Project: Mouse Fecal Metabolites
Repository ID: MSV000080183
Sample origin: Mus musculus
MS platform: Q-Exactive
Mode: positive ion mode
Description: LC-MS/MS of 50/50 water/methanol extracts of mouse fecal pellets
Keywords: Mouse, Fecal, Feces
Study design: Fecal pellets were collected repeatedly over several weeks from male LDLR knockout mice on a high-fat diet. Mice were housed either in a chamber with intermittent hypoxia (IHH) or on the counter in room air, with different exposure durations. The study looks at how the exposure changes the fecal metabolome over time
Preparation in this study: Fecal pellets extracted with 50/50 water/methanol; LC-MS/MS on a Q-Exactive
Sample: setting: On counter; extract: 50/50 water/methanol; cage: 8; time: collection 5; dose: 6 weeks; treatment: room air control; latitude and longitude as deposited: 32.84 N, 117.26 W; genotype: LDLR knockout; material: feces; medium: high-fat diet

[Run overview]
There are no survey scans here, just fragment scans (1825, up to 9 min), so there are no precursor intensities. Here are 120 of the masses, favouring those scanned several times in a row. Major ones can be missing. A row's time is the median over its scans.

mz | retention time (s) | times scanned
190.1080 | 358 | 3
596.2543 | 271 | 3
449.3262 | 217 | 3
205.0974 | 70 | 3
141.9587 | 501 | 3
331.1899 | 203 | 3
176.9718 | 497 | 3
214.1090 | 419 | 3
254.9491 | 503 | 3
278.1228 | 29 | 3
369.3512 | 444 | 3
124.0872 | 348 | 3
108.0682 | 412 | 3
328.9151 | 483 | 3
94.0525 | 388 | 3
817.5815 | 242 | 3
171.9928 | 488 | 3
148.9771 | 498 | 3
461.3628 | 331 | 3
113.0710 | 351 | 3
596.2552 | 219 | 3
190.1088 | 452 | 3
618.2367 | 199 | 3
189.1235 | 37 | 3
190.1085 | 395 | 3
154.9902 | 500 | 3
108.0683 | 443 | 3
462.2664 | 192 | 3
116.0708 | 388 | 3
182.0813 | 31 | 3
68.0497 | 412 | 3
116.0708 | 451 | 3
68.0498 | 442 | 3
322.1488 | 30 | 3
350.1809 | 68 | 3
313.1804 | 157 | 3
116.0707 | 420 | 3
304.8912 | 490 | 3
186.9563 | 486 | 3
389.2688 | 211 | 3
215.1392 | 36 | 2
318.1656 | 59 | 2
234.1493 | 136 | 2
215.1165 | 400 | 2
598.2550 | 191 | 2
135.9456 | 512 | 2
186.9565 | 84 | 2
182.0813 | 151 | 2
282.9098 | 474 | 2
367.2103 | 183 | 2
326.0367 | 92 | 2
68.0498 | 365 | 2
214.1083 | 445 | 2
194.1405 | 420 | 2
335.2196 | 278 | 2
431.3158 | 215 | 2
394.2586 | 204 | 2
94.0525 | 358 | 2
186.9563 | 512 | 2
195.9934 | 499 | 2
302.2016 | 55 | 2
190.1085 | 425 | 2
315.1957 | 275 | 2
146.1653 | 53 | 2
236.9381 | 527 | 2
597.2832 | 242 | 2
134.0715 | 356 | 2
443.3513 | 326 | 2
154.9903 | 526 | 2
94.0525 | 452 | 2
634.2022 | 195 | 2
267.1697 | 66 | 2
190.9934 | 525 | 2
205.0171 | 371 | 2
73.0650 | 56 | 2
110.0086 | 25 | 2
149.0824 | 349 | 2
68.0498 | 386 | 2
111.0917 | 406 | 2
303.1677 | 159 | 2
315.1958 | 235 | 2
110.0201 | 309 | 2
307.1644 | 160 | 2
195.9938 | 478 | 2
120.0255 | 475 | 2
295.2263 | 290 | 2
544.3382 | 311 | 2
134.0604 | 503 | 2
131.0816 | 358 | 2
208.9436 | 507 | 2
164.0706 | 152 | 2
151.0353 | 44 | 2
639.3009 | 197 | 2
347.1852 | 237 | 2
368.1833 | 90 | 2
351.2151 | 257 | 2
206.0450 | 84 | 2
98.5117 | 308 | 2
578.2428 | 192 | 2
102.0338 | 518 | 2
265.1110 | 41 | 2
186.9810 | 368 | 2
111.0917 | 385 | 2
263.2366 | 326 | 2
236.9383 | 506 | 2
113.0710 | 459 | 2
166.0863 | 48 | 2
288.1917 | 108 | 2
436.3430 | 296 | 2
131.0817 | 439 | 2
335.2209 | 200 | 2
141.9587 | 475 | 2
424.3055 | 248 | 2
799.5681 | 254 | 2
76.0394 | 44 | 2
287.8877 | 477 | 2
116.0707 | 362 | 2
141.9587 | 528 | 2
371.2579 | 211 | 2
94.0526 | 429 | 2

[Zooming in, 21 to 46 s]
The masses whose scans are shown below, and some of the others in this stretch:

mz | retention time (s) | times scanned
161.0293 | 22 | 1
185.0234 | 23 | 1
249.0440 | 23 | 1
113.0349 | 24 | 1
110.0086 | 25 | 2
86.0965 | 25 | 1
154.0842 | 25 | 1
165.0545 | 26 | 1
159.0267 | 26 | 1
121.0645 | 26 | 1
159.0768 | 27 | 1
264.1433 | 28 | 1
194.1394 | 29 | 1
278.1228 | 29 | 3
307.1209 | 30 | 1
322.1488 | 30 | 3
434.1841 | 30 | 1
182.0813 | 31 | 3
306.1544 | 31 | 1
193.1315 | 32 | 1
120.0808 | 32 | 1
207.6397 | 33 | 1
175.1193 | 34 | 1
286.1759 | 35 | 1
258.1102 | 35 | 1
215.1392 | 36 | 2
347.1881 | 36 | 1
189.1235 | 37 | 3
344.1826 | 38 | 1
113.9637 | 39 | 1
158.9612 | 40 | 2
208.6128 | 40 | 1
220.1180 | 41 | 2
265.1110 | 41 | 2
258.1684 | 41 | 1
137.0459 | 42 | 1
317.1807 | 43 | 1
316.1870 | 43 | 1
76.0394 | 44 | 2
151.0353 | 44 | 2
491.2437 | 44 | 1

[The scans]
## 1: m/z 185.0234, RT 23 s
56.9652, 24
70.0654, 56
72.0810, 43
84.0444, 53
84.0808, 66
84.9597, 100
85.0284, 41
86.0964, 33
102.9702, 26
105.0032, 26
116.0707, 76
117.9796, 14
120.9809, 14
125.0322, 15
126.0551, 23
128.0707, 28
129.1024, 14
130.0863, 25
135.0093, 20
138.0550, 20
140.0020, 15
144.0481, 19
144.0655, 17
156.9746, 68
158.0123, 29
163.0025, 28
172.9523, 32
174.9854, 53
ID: Losses from the precursor: HCN to 158.0123, CH3NO to 140.0020.

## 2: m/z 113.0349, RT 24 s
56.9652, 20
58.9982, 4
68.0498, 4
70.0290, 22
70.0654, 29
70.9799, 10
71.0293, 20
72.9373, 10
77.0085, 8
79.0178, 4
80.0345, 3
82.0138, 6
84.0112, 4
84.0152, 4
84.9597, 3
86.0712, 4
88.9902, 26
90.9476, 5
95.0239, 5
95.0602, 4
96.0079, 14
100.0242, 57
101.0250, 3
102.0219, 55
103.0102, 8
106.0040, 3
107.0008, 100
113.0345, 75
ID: Ion C4H5N2O2+, likely [M+H]+ of C4H4N2O2; structure open. Some main peaks are unassigned, so the spectrum may be mixed.

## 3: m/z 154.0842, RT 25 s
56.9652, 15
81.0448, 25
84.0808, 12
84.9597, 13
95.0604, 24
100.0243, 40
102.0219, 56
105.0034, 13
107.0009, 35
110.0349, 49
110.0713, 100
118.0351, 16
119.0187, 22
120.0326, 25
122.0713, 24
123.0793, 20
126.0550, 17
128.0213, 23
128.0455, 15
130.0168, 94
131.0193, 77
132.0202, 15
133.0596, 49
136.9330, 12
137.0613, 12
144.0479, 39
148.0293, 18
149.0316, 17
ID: Tentative composition C6H13NNaO2+. This ion alone may not settle the call. Some main peaks are unassigned, so the spectrum may be mixed.

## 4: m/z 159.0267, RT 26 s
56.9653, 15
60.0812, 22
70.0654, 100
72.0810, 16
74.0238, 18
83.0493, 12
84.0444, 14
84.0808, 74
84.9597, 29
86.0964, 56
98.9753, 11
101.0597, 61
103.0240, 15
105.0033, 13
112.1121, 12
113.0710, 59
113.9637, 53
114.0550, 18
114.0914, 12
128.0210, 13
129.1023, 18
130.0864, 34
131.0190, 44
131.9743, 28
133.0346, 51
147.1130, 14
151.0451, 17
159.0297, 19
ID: Unassigned.

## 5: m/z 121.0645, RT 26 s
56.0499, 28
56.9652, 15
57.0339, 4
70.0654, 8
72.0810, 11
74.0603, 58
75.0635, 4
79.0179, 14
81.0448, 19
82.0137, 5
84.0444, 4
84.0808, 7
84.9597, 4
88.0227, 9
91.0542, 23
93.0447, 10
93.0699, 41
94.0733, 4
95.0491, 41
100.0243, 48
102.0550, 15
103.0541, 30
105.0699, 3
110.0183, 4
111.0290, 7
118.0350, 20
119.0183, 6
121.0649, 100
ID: Losses from the precursor: H2O to 103.0541, CO to 93.0699, CH2O to 91.0542, C3H6 to 79.0179. Fragments with one fitting formula: 105.0699 C8H9+, 103.0541 C8H7+, 93.0699 C7H9+, 91.0542 C7H7+, 81.0448 C4H5N2+, 79.0179 C5H3O+, 72.0810 C4H10N+, 57.0339 C3H5O+. Possible markers: 91.0542 (benzyl or tropylium).

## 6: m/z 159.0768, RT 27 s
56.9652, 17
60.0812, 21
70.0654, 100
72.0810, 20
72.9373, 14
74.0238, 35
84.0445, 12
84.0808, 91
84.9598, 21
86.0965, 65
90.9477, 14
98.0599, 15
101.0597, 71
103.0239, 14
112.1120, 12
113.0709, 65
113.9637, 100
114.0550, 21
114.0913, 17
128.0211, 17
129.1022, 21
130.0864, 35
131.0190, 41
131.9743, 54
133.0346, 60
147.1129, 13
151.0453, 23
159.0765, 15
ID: Tentative composition C6H11N2O3+. Some main peaks are unassigned, so the spectrum may be mixed.

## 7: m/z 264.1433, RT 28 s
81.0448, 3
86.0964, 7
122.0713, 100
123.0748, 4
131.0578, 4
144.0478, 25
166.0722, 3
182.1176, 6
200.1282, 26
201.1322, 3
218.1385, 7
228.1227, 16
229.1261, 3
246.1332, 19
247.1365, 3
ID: Tentative composition C11H22NO6+.

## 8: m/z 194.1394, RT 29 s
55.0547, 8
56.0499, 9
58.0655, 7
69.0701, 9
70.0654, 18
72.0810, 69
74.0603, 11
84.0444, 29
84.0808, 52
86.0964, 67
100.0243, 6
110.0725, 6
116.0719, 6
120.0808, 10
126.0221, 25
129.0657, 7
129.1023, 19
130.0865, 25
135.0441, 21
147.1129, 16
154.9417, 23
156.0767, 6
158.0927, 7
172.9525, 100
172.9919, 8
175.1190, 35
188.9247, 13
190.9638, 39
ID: Fragments with one fitting formula: 86.0964 C5H12N+, 74.0603 C3H8NO+, 72.0810 C4H10N+, 58.0655 C3H8N+. Possible markers: 86.0964 (leucine or isoleucine immonium).

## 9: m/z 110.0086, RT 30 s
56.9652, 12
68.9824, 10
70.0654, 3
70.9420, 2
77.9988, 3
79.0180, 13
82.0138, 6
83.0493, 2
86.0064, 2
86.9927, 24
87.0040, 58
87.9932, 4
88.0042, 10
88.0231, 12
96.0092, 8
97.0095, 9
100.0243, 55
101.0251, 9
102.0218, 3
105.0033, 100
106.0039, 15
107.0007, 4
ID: Reads as magnesium adduct ion (MgC3H4NO2+). (p = 0.94)

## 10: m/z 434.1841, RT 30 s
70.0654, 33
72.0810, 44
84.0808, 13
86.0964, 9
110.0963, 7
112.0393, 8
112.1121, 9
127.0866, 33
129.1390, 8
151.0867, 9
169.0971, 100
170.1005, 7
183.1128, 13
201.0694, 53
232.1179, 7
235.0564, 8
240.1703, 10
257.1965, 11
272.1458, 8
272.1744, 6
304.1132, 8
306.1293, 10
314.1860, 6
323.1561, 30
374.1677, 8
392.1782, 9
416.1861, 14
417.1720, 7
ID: Fragments with one fitting formula: 129.1390 C7H17N2+, 112.1121 C7H14N+, 112.0393 C5H6NO2+, 110.0963 C7H12N+, 86.0964 C5H12N+, 84.0808 C5H10N+, 72.0810 C4H10N+, 70.0654 C4H8N+. Possible markers: 70.0654 (proline immonium).

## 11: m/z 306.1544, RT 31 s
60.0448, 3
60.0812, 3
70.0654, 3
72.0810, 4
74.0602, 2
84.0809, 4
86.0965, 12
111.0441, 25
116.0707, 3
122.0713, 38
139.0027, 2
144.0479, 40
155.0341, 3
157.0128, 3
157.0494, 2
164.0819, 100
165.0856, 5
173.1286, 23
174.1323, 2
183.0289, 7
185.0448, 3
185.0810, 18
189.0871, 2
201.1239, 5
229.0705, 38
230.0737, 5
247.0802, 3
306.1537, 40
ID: Tentative composition C13H24NO7+. This scan alone may not settle the call.

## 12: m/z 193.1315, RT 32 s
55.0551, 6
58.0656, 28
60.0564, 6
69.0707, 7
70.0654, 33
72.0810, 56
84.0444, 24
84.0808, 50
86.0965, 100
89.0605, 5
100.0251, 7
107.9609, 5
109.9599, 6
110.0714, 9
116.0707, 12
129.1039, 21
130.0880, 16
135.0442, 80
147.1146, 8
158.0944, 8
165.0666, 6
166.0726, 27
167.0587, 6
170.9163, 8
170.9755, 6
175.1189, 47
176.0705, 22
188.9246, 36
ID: Ion C9H18N2NaO+, likely [M+Na]+ of C9H18N2O; structure open. This ion alone may not settle the call. (p = 0.80).
Peak formulas, by exact mass:
- 86.0965 C5H12N+
- 84.0808 C5H10N+
- 84.0444 C4H6NO+
- 72.0810 C4H10N+
- 70.0654 C4H8N+
- 69.0707 C5H9+
- 58.0656 C3H8N+
- 55.0551 C4H7+

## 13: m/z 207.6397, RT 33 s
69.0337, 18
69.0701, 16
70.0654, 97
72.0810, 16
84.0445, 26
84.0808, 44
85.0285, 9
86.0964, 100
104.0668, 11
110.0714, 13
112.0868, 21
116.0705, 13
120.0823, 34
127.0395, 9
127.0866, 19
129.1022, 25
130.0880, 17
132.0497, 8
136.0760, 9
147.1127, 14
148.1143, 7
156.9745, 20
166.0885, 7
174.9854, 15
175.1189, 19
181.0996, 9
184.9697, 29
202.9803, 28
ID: Unassigned.

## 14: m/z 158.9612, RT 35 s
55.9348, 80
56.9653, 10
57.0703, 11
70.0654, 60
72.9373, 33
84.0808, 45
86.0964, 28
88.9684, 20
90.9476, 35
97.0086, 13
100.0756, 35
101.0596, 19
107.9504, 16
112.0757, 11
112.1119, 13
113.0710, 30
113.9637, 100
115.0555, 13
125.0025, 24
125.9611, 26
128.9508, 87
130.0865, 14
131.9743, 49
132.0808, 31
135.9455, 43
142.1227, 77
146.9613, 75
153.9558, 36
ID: Reads as iron adduct ion (FeC3H5NO3+). (p = 0.97)

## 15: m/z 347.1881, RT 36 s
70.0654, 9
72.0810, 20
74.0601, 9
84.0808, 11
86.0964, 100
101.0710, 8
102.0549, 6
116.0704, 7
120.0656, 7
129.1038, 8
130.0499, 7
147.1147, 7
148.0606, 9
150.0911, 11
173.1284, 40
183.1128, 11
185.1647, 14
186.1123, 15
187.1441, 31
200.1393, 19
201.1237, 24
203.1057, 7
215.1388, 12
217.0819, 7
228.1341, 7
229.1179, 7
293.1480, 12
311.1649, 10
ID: Fragments with one fitting formula: 130.0499 C5H8NO3+, 120.0656 C4H10NO3+, 116.0704 C5H10NO2+, 102.0549 C4H8NO2+, 101.0710 C4H9N2O+, 86.0964 C5H12N+, 84.0808 C5H10N+, 74.0601 C3H8NO+, 72.0810 C4H10N+, 70.0654 C4H8N+. Possible markers: 86.0964 (leucine or isoleucine immonium).

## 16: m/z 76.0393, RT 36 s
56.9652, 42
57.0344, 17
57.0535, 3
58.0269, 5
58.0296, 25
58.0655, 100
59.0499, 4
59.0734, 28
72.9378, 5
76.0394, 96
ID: Ion C2H6NO2+, likely [M+H]+ of C2H5NO2; structure open. Some main peaks are unassigned, so the spectrum may be mixed.

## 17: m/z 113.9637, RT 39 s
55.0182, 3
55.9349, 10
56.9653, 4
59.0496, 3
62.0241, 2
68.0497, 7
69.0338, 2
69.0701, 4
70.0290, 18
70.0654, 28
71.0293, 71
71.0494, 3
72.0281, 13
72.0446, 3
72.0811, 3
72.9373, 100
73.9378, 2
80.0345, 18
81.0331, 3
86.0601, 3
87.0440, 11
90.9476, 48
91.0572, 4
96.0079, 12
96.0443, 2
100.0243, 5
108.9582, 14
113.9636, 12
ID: Reads as iron adduct ion (FeC2H4NO+). This scan alone may not settle the call. (p = 0.95)

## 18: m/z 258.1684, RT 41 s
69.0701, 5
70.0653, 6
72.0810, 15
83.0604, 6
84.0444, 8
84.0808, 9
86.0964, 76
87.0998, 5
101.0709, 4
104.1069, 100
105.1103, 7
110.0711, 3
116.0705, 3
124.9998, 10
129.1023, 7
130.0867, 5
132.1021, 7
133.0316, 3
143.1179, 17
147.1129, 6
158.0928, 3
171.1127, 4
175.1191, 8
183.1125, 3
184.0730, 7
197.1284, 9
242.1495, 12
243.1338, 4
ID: Tentative composition C13H24NO4+. The call may need more than this one scan. (p = 0.75).
Ranked candidates for C13H23NO4 [M+H]+:
- 4-oxo-4-(2,2,6,6-tetramethylpiperidin-4-yl)oxybutanoic acid, CC1(C)CC(OC(=O)CCC(=O)O)CC(C)(C)N1 (26%)
- something else (74%)
Peak formulas, by exact mass:
- 132.1021 C6H14NO2+
- 130.0867 C6H12NO2+
- 104.1069 C5H14NO+
- 86.0964 C5H12N+
- 84.0808 C5H10N+
- 84.0444 C4H6NO+
- 72.0810 C4H10N+
- 70.0653 C4H8N+
- 69.0701 C5H9+

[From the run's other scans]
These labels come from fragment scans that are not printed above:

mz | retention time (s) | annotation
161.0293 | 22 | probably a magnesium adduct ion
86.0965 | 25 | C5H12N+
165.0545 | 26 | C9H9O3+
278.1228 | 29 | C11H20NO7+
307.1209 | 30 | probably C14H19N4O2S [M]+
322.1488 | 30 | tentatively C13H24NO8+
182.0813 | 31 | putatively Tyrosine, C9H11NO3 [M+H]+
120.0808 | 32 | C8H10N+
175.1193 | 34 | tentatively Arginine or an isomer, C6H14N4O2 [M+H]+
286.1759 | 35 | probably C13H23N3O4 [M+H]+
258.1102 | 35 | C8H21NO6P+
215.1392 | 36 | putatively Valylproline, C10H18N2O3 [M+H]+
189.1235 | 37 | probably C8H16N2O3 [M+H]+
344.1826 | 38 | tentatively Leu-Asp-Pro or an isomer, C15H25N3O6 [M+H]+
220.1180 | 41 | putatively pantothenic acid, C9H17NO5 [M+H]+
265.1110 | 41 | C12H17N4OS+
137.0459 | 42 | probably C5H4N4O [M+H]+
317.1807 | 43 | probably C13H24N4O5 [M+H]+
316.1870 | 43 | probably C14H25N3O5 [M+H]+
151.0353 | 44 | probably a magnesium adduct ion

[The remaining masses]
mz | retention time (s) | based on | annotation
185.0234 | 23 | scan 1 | no label
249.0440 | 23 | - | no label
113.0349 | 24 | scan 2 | probably C4H4N2O2 [M+H]+ (the spectrum may be mixed)
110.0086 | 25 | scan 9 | probably a magnesium adduct ion
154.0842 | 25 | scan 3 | tentatively C6H13NNaO2+ (the spectrum may be mixed)
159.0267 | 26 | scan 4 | no label
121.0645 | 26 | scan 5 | no label
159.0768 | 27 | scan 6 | tentatively C6H11N2O3+ (the spectrum may be mixed)
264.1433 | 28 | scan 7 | tentatively C11H22NO6+
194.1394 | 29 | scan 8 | no label
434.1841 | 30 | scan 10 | no label
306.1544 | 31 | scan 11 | tentatively C13H24NO7+
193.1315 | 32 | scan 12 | probably C9H18N2O [M+Na]+
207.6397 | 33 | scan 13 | no label
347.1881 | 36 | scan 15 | no label
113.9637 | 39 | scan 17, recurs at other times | probably an iron adduct ion (perhaps background, or a peak's tail)
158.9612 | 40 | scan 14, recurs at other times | probably an iron adduct ion (perhaps background, or a peak's tail)
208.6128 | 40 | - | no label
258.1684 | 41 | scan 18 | tentatively C13H24NO4+
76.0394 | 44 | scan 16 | probably C2H5NO2 [M+H]+ (the spectrum may be mixed)
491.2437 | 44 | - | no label